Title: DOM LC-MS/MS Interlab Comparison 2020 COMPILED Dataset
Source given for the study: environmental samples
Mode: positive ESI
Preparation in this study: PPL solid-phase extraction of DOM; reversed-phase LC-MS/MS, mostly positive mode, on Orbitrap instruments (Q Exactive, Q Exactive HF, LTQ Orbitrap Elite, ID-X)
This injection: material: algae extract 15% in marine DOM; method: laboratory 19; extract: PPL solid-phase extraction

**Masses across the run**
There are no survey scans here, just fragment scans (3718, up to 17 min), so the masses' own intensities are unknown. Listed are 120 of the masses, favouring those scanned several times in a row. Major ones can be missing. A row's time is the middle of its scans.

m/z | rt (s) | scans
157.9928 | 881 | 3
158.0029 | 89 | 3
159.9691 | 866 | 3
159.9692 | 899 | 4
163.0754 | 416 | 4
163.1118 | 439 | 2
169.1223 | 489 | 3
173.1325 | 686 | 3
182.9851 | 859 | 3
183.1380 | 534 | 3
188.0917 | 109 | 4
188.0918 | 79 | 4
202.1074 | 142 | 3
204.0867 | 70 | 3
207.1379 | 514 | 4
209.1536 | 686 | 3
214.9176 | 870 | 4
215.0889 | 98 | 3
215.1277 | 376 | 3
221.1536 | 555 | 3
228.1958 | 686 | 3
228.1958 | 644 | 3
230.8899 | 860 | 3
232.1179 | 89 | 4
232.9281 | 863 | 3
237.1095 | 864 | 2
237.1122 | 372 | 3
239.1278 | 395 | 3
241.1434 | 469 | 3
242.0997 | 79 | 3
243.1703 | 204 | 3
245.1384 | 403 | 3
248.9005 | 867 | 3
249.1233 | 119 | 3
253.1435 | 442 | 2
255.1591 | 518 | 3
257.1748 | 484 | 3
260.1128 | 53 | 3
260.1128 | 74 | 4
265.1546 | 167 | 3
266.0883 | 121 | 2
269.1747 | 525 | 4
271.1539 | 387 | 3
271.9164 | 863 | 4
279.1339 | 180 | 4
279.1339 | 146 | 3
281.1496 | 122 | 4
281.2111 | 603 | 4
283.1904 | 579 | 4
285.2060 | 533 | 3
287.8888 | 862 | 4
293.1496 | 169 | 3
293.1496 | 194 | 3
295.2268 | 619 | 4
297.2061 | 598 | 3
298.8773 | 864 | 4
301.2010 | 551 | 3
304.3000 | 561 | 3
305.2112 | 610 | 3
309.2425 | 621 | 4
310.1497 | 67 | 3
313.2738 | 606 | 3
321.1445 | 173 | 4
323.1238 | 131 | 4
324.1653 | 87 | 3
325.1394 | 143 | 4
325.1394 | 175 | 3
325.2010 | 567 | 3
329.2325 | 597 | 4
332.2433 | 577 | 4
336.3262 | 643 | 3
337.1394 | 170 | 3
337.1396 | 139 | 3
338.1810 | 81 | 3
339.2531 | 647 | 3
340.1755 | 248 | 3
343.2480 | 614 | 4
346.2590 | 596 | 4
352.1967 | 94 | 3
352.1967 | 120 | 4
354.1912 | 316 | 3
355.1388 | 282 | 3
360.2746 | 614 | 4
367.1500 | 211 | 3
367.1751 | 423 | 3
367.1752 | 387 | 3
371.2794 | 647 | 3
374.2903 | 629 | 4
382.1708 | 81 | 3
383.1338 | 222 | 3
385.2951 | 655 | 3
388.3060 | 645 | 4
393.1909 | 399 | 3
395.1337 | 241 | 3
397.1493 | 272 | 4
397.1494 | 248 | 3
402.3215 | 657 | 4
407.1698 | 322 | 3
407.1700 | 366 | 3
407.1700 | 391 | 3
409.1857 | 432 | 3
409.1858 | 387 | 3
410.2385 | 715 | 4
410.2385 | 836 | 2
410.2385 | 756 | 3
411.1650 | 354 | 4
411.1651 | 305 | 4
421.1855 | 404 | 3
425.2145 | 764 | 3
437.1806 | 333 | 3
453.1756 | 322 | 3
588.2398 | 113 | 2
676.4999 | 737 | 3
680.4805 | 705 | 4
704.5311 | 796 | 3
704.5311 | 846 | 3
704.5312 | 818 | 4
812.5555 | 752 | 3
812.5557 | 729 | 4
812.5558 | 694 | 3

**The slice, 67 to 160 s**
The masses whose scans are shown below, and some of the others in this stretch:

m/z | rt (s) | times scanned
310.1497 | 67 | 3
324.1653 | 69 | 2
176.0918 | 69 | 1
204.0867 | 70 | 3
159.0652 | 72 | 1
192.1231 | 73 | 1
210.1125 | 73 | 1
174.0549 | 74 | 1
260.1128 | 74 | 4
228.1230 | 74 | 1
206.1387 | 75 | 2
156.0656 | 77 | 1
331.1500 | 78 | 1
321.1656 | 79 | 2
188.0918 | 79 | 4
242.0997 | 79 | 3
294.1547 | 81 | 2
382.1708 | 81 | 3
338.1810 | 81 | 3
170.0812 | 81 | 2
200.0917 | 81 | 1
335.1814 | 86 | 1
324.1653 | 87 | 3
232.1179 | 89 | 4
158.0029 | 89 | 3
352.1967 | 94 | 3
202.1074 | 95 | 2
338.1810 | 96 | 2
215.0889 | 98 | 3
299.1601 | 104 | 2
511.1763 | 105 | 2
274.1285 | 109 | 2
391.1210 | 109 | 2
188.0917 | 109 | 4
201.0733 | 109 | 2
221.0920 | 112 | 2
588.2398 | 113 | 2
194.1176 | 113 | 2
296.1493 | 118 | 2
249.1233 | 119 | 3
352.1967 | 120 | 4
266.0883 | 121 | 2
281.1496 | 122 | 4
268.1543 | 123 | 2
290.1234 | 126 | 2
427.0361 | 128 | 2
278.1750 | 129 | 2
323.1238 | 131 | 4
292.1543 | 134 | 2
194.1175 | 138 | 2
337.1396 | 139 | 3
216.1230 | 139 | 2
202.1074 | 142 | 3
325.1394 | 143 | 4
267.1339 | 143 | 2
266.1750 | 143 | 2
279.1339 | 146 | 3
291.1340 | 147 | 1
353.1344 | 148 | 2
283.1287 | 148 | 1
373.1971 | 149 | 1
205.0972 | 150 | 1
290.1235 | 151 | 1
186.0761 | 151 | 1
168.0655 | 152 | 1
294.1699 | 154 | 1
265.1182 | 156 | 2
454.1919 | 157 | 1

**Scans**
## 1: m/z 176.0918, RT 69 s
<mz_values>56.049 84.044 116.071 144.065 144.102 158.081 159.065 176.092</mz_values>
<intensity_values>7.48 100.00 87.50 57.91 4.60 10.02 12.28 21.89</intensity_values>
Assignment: [M+H]+ of C7H13NO4; best candidate, uncertain: dimethyl 2-aminopentanedioate, COC(=O)CCC(N)C(=O)OC. Confidence 0.70.
Structure candidates for C7H13NO4 [M+H]+, most likely first: dimethyl 2-aminopentanedioate, COC(=O)CCC(N)C(=O)OC, p=0.70 | none of these, p=0.30
Assigned peaks: 176.092 C7H14NO4+ (precursor) | 159.065 C7H11O4+ | 158.081 C7H12NO3+ | 144.065 C6H10NO3+ | 116.071 C5H10NO2+ | 84.044 C4H6NO+ | 56.049 C3H6N+

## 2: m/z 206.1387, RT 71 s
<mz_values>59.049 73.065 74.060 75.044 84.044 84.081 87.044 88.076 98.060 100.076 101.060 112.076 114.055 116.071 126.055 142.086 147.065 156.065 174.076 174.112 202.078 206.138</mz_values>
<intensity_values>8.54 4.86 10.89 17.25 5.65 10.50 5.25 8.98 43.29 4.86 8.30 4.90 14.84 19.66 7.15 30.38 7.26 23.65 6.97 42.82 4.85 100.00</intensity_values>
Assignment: Ion C9H20NO4+, likely [M+H]+ of C9H19NO4; structure open. Confidence 0.85.
Assigned peaks: 206.138 C9H20NO4+ (precursor) | 174.112 C8H16NO3+ | 147.065 C6H11O4+ | 142.086 C7H12NO2+ | 126.055 C6H8NO2+ | 116.071 C5H10NO2+ | 112.076 C6H10NO+ | 101.060 C5H9O2+ | 100.076 C5H10NO+ | 98.060 C5H8NO+ | 88.076 C4H10NO+ | 87.044 C4H7O2+ | 84.081 C5H10N+ | 84.044 C4H6NO+ | 75.044 C3H7O2+ | 74.060 C3H8NO+ | 73.065 C4H9O+ | 59.049 C3H7O+

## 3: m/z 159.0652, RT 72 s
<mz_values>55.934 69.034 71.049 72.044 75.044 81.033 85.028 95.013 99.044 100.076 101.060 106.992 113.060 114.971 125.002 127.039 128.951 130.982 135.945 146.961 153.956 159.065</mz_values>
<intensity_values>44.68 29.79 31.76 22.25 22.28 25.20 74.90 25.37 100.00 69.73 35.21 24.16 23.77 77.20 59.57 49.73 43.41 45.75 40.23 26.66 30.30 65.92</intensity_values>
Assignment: Comes out with scan 1, and together they fit one molecule, C7H13NO4, as [M+H]+ there and [M+H-NH3]+ here. The ion is then C7H11O4+.

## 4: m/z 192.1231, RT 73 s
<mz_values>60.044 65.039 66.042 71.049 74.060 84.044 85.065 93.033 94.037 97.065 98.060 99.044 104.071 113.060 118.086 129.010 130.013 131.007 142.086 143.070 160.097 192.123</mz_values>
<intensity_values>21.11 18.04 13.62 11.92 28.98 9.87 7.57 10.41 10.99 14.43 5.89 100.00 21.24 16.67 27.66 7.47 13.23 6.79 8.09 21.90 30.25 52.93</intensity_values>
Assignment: Ion C8H18NO4+, likely [M+H]+ of C8H17NO4; structure open. Confidence 0.87.
Assigned peaks: 192.123 C8H18NO4+ (precursor) | 160.097 C7H14NO3+ | 143.070 C7H11O3+ | 142.086 C7H12NO2+ | 118.086 C5H12NO2+ | 113.060 C6H9O2+ | 104.071 C4H10NO2+ | 99.044 C5H7O2+ | 98.060 C5H8NO+ | 97.065 C6H9O+ | 93.033 C6H5O+ | 85.065 C5H9O+ | 84.044 C4H6NO+ | 74.060 C3H8NO+ | 71.049 C4H7O+ | 65.039 C5H5+ | 60.044 C2H6NO+

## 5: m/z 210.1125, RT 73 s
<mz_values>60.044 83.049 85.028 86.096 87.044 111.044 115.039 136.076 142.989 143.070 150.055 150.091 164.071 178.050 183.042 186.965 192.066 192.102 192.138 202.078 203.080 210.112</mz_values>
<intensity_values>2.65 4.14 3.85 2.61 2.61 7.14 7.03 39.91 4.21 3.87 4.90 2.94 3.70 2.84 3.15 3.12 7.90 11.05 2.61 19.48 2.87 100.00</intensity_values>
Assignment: Ion C11H16NO3+, likely [M+H]+ of C11H15NO3; structure open. Confidence 0.90.
Assigned peaks: 210.112 C11H16NO3+ (precursor) | 192.102 C11H14NO2+ | 164.071 C9H10NO2+ | 150.091 C9H12NO+ | 150.055 C8H8NO2+ | 143.070 C7H11O3+ | 136.076 C8H10NO+ | 115.039 C5H7O3+ | 111.044 C6H7O2+ | 87.044 C4H7O2+ | 86.096 C5H12N+ | 85.028 C4H5O2+ | 83.049 C5H7O+ | 60.044 C2H6NO+

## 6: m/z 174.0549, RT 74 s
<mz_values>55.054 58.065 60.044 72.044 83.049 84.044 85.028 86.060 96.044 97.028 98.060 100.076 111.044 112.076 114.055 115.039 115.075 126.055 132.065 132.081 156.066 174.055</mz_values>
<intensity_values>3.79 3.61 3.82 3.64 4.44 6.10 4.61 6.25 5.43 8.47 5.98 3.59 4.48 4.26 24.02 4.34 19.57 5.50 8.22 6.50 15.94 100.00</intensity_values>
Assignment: Tentative composition C10H8NO2+. The call may need more than this one scan.

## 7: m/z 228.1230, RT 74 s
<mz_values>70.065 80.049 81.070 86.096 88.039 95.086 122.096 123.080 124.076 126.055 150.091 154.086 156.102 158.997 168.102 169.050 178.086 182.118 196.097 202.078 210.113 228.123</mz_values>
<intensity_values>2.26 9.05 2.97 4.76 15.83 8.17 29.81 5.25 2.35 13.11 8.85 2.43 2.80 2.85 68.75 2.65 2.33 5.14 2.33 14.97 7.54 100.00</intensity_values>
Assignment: Composition C11H18NO4+; not identified further. Confidence 1.00.
Assigned peaks: 228.123 C11H18NO4+ (precursor) | 210.113 C11H16NO3+ | 182.118 C10H16NO2+ | 168.102 C9H14NO2+ | 156.102 C8H14NO2+ | 150.091 C9H12NO+ | 126.055 C6H8NO2+ | 122.096 C8H12N+ | 95.086 C7H11+ | 88.039 C3H6NO2+ | 86.096 C5H12N+ | 81.070 C6H9+ | 80.049 C5H6N+

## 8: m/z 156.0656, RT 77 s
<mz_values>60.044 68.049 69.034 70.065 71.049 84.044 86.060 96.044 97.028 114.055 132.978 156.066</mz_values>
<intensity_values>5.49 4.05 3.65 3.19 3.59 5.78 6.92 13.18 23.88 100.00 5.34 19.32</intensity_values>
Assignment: Composition C7H10NO3+; not identified further. Confidence 0.99.
Assigned peaks: 156.066 C7H10NO3+ (precursor) | 114.055 C5H8NO2+ | 97.028 C5H5O2+ | 96.044 C5H6NO+ | 86.060 C4H8NO+ | 84.044 C4H6NO+ | 68.049 C4H6N+ | 60.044 C2H6NO+

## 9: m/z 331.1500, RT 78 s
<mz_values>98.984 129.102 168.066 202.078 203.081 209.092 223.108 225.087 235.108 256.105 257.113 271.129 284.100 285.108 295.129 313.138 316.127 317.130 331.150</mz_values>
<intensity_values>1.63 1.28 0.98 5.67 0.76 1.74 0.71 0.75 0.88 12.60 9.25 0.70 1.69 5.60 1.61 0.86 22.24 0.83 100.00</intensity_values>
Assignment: Ion C14H23N2O7+, likely [M+H]+ of C14H22N2O7; structure open. Confidence 0.98. Likely class: Carboxylic acids and derivatives.
Assigned peaks: 331.150 C14H23N2O7+ (precursor) | 316.127 C13H20N2O7+• | 295.129 C14H19N2O5+ | 285.108 C12H17N2O6+ | 257.113 C11H17N2O5+ | 256.105 C11H16N2O5+• | 209.092 C10H13N2O3+ | 168.066 C8H10NO3+ | 129.102 C6H13N2O+

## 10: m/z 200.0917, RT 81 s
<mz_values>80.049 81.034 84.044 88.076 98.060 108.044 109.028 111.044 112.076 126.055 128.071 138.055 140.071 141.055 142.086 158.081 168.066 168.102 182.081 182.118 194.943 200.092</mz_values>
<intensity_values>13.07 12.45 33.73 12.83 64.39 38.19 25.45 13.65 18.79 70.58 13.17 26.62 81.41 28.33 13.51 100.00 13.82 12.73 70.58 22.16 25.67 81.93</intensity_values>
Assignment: Composition C9H14NO4+; not identified further. May be an in-source fragment. Confidence 1.00.
Assigned peaks: 200.092 C9H14NO4+ (precursor) | 182.081 C9H12NO3+ | 168.066 C8H10NO3+ | 158.081 C7H12NO3+ | 142.086 C7H12NO2+ | 141.055 C7H9O3+ | 140.071 C7H10NO2+ | 138.055 C7H8NO2+ | 128.071 C6H10NO2+ | 126.055 C6H8NO2+ | 112.076 C6H10NO+ | 111.044 C6H7O2+ | 109.028 C6H5O2+ | 108.044 C6H6NO+ | 98.060 C5H8NO+ | 88.076 C4H10NO+ | 84.044 C4H6NO+ | 81.034 C5H5O+ | 80.049 C5H6N+

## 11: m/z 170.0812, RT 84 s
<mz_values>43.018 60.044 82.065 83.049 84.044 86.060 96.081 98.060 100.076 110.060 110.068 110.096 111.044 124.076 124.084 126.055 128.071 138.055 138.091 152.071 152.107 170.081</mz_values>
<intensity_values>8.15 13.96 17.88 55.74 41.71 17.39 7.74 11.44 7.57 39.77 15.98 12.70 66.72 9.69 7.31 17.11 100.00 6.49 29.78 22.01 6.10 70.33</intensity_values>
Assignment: Composition C8H12NO3+; not identified further. Confidence 1.00.
Assigned peaks: 170.081 C8H12NO3+ (precursor) | 152.071 C8H10NO2+ | 138.055 C7H8NO2+ | 128.071 C6H10NO2+ | 126.055 C6H8NO2+ | 124.076 C7H10NO+ | 111.044 C6H7O2+ | 110.060 C6H8NO+ | 100.076 C5H10NO+ | 98.060 C5H8NO+ | 96.081 C6H10N+ | 86.060 C4H8NO+ | 84.044 C4H6NO+ | 83.049 C5H7O+ | 82.065 C5H8N+ | 60.044 C2H6NO+ | 43.018 C2H3O+

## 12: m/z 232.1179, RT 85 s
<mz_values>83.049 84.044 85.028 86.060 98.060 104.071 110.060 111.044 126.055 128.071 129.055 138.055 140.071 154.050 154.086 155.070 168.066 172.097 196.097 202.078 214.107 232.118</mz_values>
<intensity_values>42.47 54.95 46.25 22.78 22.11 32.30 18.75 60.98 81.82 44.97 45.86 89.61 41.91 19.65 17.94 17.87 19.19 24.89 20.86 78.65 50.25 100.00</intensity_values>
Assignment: Composition C10H18NO5+; not identified further. Confidence 1.00.
Assigned peaks: 232.118 C10H18NO5+ (precursor) | 214.107 C10H16NO4+ | 196.097 C10H14NO3+ | 172.097 C8H14NO3+ | 168.066 C8H10NO3+ | 155.070 C8H11O3+ | 154.086 C8H12NO2+ | 154.050 C7H8NO3+ | 140.071 C7H10NO2+ | 138.055 C7H8NO2+ | 129.055 C6H9O3+ | 128.071 C6H10NO2+ | 126.055 C6H8NO2+ | 111.044 C6H7O2+ | 110.060 C6H8NO+ | 104.071 C4H10NO2+ | 98.060 C5H8NO+ | 86.060 C4H8NO+ | 85.028 C4H5O2+ | 84.044 C4H6NO+ | 83.049 C5H7O+

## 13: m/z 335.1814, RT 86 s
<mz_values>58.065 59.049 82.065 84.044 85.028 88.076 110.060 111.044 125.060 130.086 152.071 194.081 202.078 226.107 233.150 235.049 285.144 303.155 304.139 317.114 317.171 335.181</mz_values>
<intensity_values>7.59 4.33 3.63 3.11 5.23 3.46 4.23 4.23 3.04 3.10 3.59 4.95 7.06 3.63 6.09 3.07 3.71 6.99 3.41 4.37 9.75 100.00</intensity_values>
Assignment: Composition C14H27N2O7+; not identified further. Another ion of the same compound would help confirm this. Confidence 0.94.
Assigned peaks: 335.181 C14H27N2O7+ (precursor) | 317.171 C14H25N2O6+ | 304.139 C13H22NO7+ | 303.155 C13H23N2O6+ | 285.144 C13H21N2O5+ | 233.150 C10H21N2O4+ | 226.107 C11H16NO4+ | 152.071 C8H10NO2+ | 130.086 C6H12NO2+ | 125.060 C7H9O2+ | 111.044 C6H7O2+ | 110.060 C6H8NO+ | 88.076 C4H10NO+ | 85.028 C4H5O2+ | 84.044 C4H6NO+ | 82.065 C5H8N+ | 59.049 C3H7O+ | 58.065 C3H8N+

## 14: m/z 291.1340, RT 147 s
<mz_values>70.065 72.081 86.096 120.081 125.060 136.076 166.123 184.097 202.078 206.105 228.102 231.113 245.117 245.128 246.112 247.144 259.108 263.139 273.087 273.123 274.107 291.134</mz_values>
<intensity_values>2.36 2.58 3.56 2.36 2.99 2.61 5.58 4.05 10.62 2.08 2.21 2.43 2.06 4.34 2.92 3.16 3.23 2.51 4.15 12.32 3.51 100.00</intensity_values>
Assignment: Composition C15H19N2O4+; not identified further. Confidence 0.95.
Assigned peaks: 291.134 C15H19N2O4+ (precursor) | 274.107 C15H16NO4+ | 273.123 C15H17N2O3+ | 263.139 C14H19N2O3+ | 259.108 C14H15N2O3+ | 247.144 C14H19N2O2+ | 246.112 C14H16NO3+ | 245.128 C14H17N2O2+ | 231.113 C13H15N2O2+ | 228.102 C14H14NO2+ | 206.105 C11H14N2O2+• | 184.097 C9H14NO3+ | 166.123 C10H16NO+ | 136.076 C8H10NO+ | 125.060 C7H9O2+ | 120.081 C8H10N+ | 86.096 C5H12N+ | 72.081 C4H10N+ | 70.065 C4H8N+

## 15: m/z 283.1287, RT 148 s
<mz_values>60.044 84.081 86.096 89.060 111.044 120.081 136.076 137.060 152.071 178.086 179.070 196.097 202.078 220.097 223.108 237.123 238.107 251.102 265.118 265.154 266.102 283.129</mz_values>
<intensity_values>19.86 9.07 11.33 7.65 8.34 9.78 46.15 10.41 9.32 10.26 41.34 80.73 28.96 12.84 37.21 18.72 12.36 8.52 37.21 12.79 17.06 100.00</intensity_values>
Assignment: Composition C13H19N2O5+; not identified further. Confidence 1.00. Likely class: Carboxylic acids and derivatives.
Assigned peaks: 283.129 C13H19N2O5+ (precursor) | 266.102 C13H16NO5+ | 265.118 C13H17N2O4+ | 251.102 C12H15N2O4+ | 238.107 C12H16NO4+ | 237.123 C12H17N2O3+ | 223.108 C11H15N2O3+ | 220.097 C12H14NO3+ | 196.097 C10H14NO3+ | 179.070 C10H11O3+ | 178.086 C10H12NO2+ | 152.071 C8H10NO2+ | 137.060 C8H9O2+ | 136.076 C8H10NO+ | 120.081 C8H10N+ | 111.044 C6H7O2+ | 89.060 C4H9O2+ | 86.096 C5H12N+ | 84.081 C5H10N+ | 60.044 C2H6NO+

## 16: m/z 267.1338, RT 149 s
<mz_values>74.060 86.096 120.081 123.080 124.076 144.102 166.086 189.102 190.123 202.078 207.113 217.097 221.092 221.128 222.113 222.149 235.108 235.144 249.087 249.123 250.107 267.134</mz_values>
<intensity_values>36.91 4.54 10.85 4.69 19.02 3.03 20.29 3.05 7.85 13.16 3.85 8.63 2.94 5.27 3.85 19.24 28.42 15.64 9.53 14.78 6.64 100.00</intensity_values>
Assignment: Composition C13H19N2O4+; not identified further. Confidence 1.00.
Assigned peaks: 267.134 C13H19N2O4+ (precursor) | 250.107 C13H16NO4+ | 249.123 C13H17N2O3+ | 235.108 C12H15N2O3+ | 222.113 C12H16NO3+ | 221.128 C12H17N2O2+ | 221.092 C11H13N2O3+ | 217.097 C12H13N2O2+ | 207.113 C11H15N2O2+ | 190.123 C12H16NO+ | 189.102 C11H13N2O+ | 166.086 C9H12NO2+ | 144.102 C7H14NO2+ | 124.076 C7H10NO+ | 120.081 C8H10N+ | 86.096 C5H12N+ | 74.060 C3H8NO+

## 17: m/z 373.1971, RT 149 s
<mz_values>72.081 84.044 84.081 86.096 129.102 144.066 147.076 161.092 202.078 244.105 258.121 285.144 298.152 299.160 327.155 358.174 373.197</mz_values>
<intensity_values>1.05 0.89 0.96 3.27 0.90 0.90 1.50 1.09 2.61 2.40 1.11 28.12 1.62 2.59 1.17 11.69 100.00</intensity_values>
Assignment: Ion C17H29N2O7+, likely [M+H]+ of C17H28N2O7; structure open. Confidence 0.92.
Assigned peaks: 373.197 C17H29N2O7+ (precursor) | 358.174 C16H26N2O7+• | 327.155 C15H23N2O6+ | 299.160 C14H23N2O5+ | 285.144 C13H21N2O5+ | 147.076 C5H11N2O3+ | 86.096 C5H12N+

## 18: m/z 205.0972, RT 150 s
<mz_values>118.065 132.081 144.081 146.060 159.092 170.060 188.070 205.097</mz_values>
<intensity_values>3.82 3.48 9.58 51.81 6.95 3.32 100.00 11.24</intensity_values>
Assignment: [M+H]+, C11H12N2O2, C(N)(Cc1c[nH]c2ccccc12)C(=O)O, Tryptophan [level 2] The isomer O=C(O)CNCc1c[nH]c2ccccc12 fits about as well.
Assigned peaks: 205.097 C11H13N2O2+ (precursor) | 188.070 C11H10NO2+ | 170.060 C11H8NO+ | 159.092 C10H11N2+ | 146.060 C9H8NO+ | 144.081 C10H10N+ | 132.081 C9H10N+ | 118.065 C8H8N+

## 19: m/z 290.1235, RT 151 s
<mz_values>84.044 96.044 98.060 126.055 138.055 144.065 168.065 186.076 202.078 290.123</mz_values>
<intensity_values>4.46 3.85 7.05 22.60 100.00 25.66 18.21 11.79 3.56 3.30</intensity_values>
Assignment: Composition C12H20NO7+; not identified further. Confidence 1.00.
Assigned peaks: 290.123 C12H20NO7+ (precursor) | 186.076 C8H12NO4+ | 168.065 C8H10NO3+ | 144.065 C6H10NO3+ | 138.055 C7H8NO2+ | 126.055 C6H8NO2+ | 98.060 C5H8NO+ | 84.044 C4H6NO+

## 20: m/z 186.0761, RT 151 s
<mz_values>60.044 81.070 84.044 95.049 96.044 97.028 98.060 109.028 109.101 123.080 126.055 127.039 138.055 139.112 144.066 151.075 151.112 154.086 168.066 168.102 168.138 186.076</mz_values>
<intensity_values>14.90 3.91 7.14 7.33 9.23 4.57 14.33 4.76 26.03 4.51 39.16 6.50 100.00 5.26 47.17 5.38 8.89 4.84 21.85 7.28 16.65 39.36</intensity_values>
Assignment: Composition C8H12NO4+; not identified further. Confidence 1.00. Likely class: Organooxygen compounds.
Assigned peaks: 186.076 C8H12NO4+ (precursor) | 168.066 C8H10NO3+ | 144.066 C6H10NO3+ | 138.055 C7H8NO2+ | 127.039 C6H7O3+ | 126.055 C6H8NO2+ | 109.028 C6H5O2+ | 98.060 C5H8NO+ | 97.028 C5H5O2+ | 96.044 C5H6NO+ | 95.049 C6H7O+ | 84.044 C4H6NO+ | 60.044 C2H6NO+

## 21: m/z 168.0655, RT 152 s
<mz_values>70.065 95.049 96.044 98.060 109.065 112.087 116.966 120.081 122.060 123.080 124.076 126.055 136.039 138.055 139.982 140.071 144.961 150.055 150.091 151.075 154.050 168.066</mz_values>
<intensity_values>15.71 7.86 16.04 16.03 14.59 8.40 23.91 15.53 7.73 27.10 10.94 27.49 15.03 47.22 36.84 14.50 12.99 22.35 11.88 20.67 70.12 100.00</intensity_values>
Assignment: Composition C8H10NO3+; not identified further. Confidence 0.99.
Assigned peaks: 168.066 C8H10NO3+ (precursor) | 154.050 C7H8NO3+ | 150.055 C8H8NO2+ | 140.071 C7H10NO2+ | 138.055 C7H8NO2+ | 136.039 C7H6NO2+ | 126.055 C6H8NO2+ | 124.076 C7H10NO+ | 122.060 C7H8NO+ | 109.065 C7H9O+ | 98.060 C5H8NO+ | 96.044 C5H6NO+ | 95.049 C6H7O+ | 70.065 C4H8N+

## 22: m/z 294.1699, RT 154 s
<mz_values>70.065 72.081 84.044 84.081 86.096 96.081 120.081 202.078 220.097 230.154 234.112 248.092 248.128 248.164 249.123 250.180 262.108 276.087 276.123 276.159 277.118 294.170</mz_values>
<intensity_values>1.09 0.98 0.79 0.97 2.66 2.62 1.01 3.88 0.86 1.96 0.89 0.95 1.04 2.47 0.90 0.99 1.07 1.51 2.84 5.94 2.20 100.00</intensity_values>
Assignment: Composition C16H24NO4+; not identified further. Confidence 0.97.
Assigned peaks: 294.170 C16H24NO4+ (precursor) | 276.159 C16H22NO3+ | 250.180 C15H24NO2+ | 248.164 C15H22NO2+ | 248.128 C14H18NO3+ | 234.112 C13H16NO3+ | 230.154 C15H20NO+ | 220.097 C12H14NO3+ | 120.081 C8H10N+ | 96.081 C6H10N+ | 86.096 C5H12N+ | 84.081 C5H10N+ | 84.044 C4H6NO+ | 72.081 C4H10N+ | 70.065 C4H8N+

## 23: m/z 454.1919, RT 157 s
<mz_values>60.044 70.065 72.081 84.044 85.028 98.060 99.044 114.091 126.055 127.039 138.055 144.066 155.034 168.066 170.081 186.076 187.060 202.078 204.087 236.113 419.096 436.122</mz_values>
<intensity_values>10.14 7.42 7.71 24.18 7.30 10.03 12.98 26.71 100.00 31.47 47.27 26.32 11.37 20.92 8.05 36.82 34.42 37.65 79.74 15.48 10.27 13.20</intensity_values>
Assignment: Ion C18H32NO12+, likely [M+H]+ of C18H31NO12; structure open. Confidence 0.97.
Assigned peaks: 236.113 C9H18NO6+ | 204.087 C8H14NO5+ | 187.060 C8H11O5+ | 186.076 C8H12NO4+ | 170.081 C8H12NO3+ | 168.066 C8H10NO3+ | 155.034 C7H7O4+ | 144.066 C6H10NO3+ | 138.055 C7H8NO2+ | 127.039 C6H7O3+ | 126.055 C6H8NO2+ | 114.091 C6H12NO+ | 99.044 C5H7O2+ | 98.060 C5H8NO+ | 85.028 C4H5O2+ | 84.044 C4H6NO+ | 72.081 C4H10N+ | 70.065 C4H8N+ | 60.044 C2H6NO+

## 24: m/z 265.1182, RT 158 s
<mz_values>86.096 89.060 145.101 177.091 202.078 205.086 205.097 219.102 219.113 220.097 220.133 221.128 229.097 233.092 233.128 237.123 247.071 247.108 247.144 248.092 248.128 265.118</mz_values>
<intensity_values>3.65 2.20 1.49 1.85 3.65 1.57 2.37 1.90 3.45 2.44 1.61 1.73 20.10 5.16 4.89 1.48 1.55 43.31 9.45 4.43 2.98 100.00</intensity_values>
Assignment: Composition C13H17N2O4+; not identified further. Confidence 1.00.
Assigned peaks: 265.118 C13H17N2O4+ (precursor) | 248.092 C13H14NO4+ | 247.108 C13H15N2O3+ | 233.092 C12H13N2O3+ | 229.097 C13H13N2O2+ | 221.128 C12H17N2O2+ | 220.097 C12H14NO3+ | 219.113 C12H15N2O2+ | 205.097 C11H13N2O2+ | 177.091 C11H13O2+ | 89.060 C4H9O2+ | 86.096 C5H12N+

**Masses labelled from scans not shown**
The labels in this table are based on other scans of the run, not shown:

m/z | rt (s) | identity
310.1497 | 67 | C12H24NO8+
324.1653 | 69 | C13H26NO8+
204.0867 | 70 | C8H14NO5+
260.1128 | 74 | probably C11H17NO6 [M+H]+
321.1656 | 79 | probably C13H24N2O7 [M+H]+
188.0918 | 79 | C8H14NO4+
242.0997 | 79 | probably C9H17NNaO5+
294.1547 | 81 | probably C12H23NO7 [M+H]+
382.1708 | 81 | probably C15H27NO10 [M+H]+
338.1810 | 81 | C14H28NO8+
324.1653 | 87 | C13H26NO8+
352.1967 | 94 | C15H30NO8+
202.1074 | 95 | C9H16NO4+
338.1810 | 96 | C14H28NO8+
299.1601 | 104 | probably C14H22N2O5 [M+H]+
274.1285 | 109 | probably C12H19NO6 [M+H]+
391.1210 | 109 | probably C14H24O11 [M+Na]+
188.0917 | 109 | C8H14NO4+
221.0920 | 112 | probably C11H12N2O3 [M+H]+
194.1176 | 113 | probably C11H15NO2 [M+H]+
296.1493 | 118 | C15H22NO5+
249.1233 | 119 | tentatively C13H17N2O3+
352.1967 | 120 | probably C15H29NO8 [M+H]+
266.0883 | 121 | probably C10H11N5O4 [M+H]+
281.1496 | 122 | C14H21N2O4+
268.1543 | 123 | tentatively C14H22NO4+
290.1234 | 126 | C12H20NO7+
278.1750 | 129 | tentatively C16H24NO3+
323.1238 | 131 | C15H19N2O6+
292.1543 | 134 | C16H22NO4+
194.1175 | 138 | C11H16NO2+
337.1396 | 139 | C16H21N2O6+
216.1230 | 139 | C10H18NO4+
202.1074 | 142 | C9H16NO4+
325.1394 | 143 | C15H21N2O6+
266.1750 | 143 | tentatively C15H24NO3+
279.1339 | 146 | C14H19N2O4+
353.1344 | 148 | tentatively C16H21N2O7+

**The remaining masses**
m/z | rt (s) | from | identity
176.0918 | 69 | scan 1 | tentatively dimethyl 2-aminopentanedioate, C7H13NO4 [M+H]+
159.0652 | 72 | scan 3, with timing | probably [M+H-NH3]+ of the molecule that gives 176.0918 (tentatively dimethyl 2-aminopentanedioate)
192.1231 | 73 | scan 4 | probably C8H17NO4 [M+H]+
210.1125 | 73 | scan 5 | probably C11H15NO3 [M+H]+
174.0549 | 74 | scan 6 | tentatively C10H8NO2+
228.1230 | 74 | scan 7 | C11H18NO4+
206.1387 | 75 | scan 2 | probably C9H19NO4 [M+H]+
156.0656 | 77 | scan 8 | C7H10NO3+
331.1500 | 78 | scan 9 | probably C14H22N2O7 [M+H]+
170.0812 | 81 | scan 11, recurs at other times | C8H12NO3+ (perhaps background, or a peak's tail)
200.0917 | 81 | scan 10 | C9H14NO4+
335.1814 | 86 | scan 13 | probably C14H27N2O7+
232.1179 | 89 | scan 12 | C10H18NO5+
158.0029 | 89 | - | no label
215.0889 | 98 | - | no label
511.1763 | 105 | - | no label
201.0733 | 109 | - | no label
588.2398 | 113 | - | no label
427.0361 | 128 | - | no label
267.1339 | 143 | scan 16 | C13H19N2O4+
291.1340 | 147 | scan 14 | C15H19N2O4+
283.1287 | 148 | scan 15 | C13H19N2O5+
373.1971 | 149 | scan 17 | probably C17H28N2O7 [M+H]+
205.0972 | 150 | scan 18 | putatively Tryptophan or an isomer, C11H12N2O2 [M+H]+
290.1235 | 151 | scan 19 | C12H20NO7+
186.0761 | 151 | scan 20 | C8H12NO4+
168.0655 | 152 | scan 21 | C8H10NO3+
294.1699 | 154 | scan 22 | C16H24NO4+
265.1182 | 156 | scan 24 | C13H17N2O4+
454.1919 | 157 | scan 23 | probably C18H31NO12 [M+H]+

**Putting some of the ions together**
- At 69 s, 2 masses probably come from one molecule, tentatively dimethyl 2-aminopentanedioate (C7H13NO4): 176.0918 [M+H]+ and 159.0652 [M+H-NH3]+.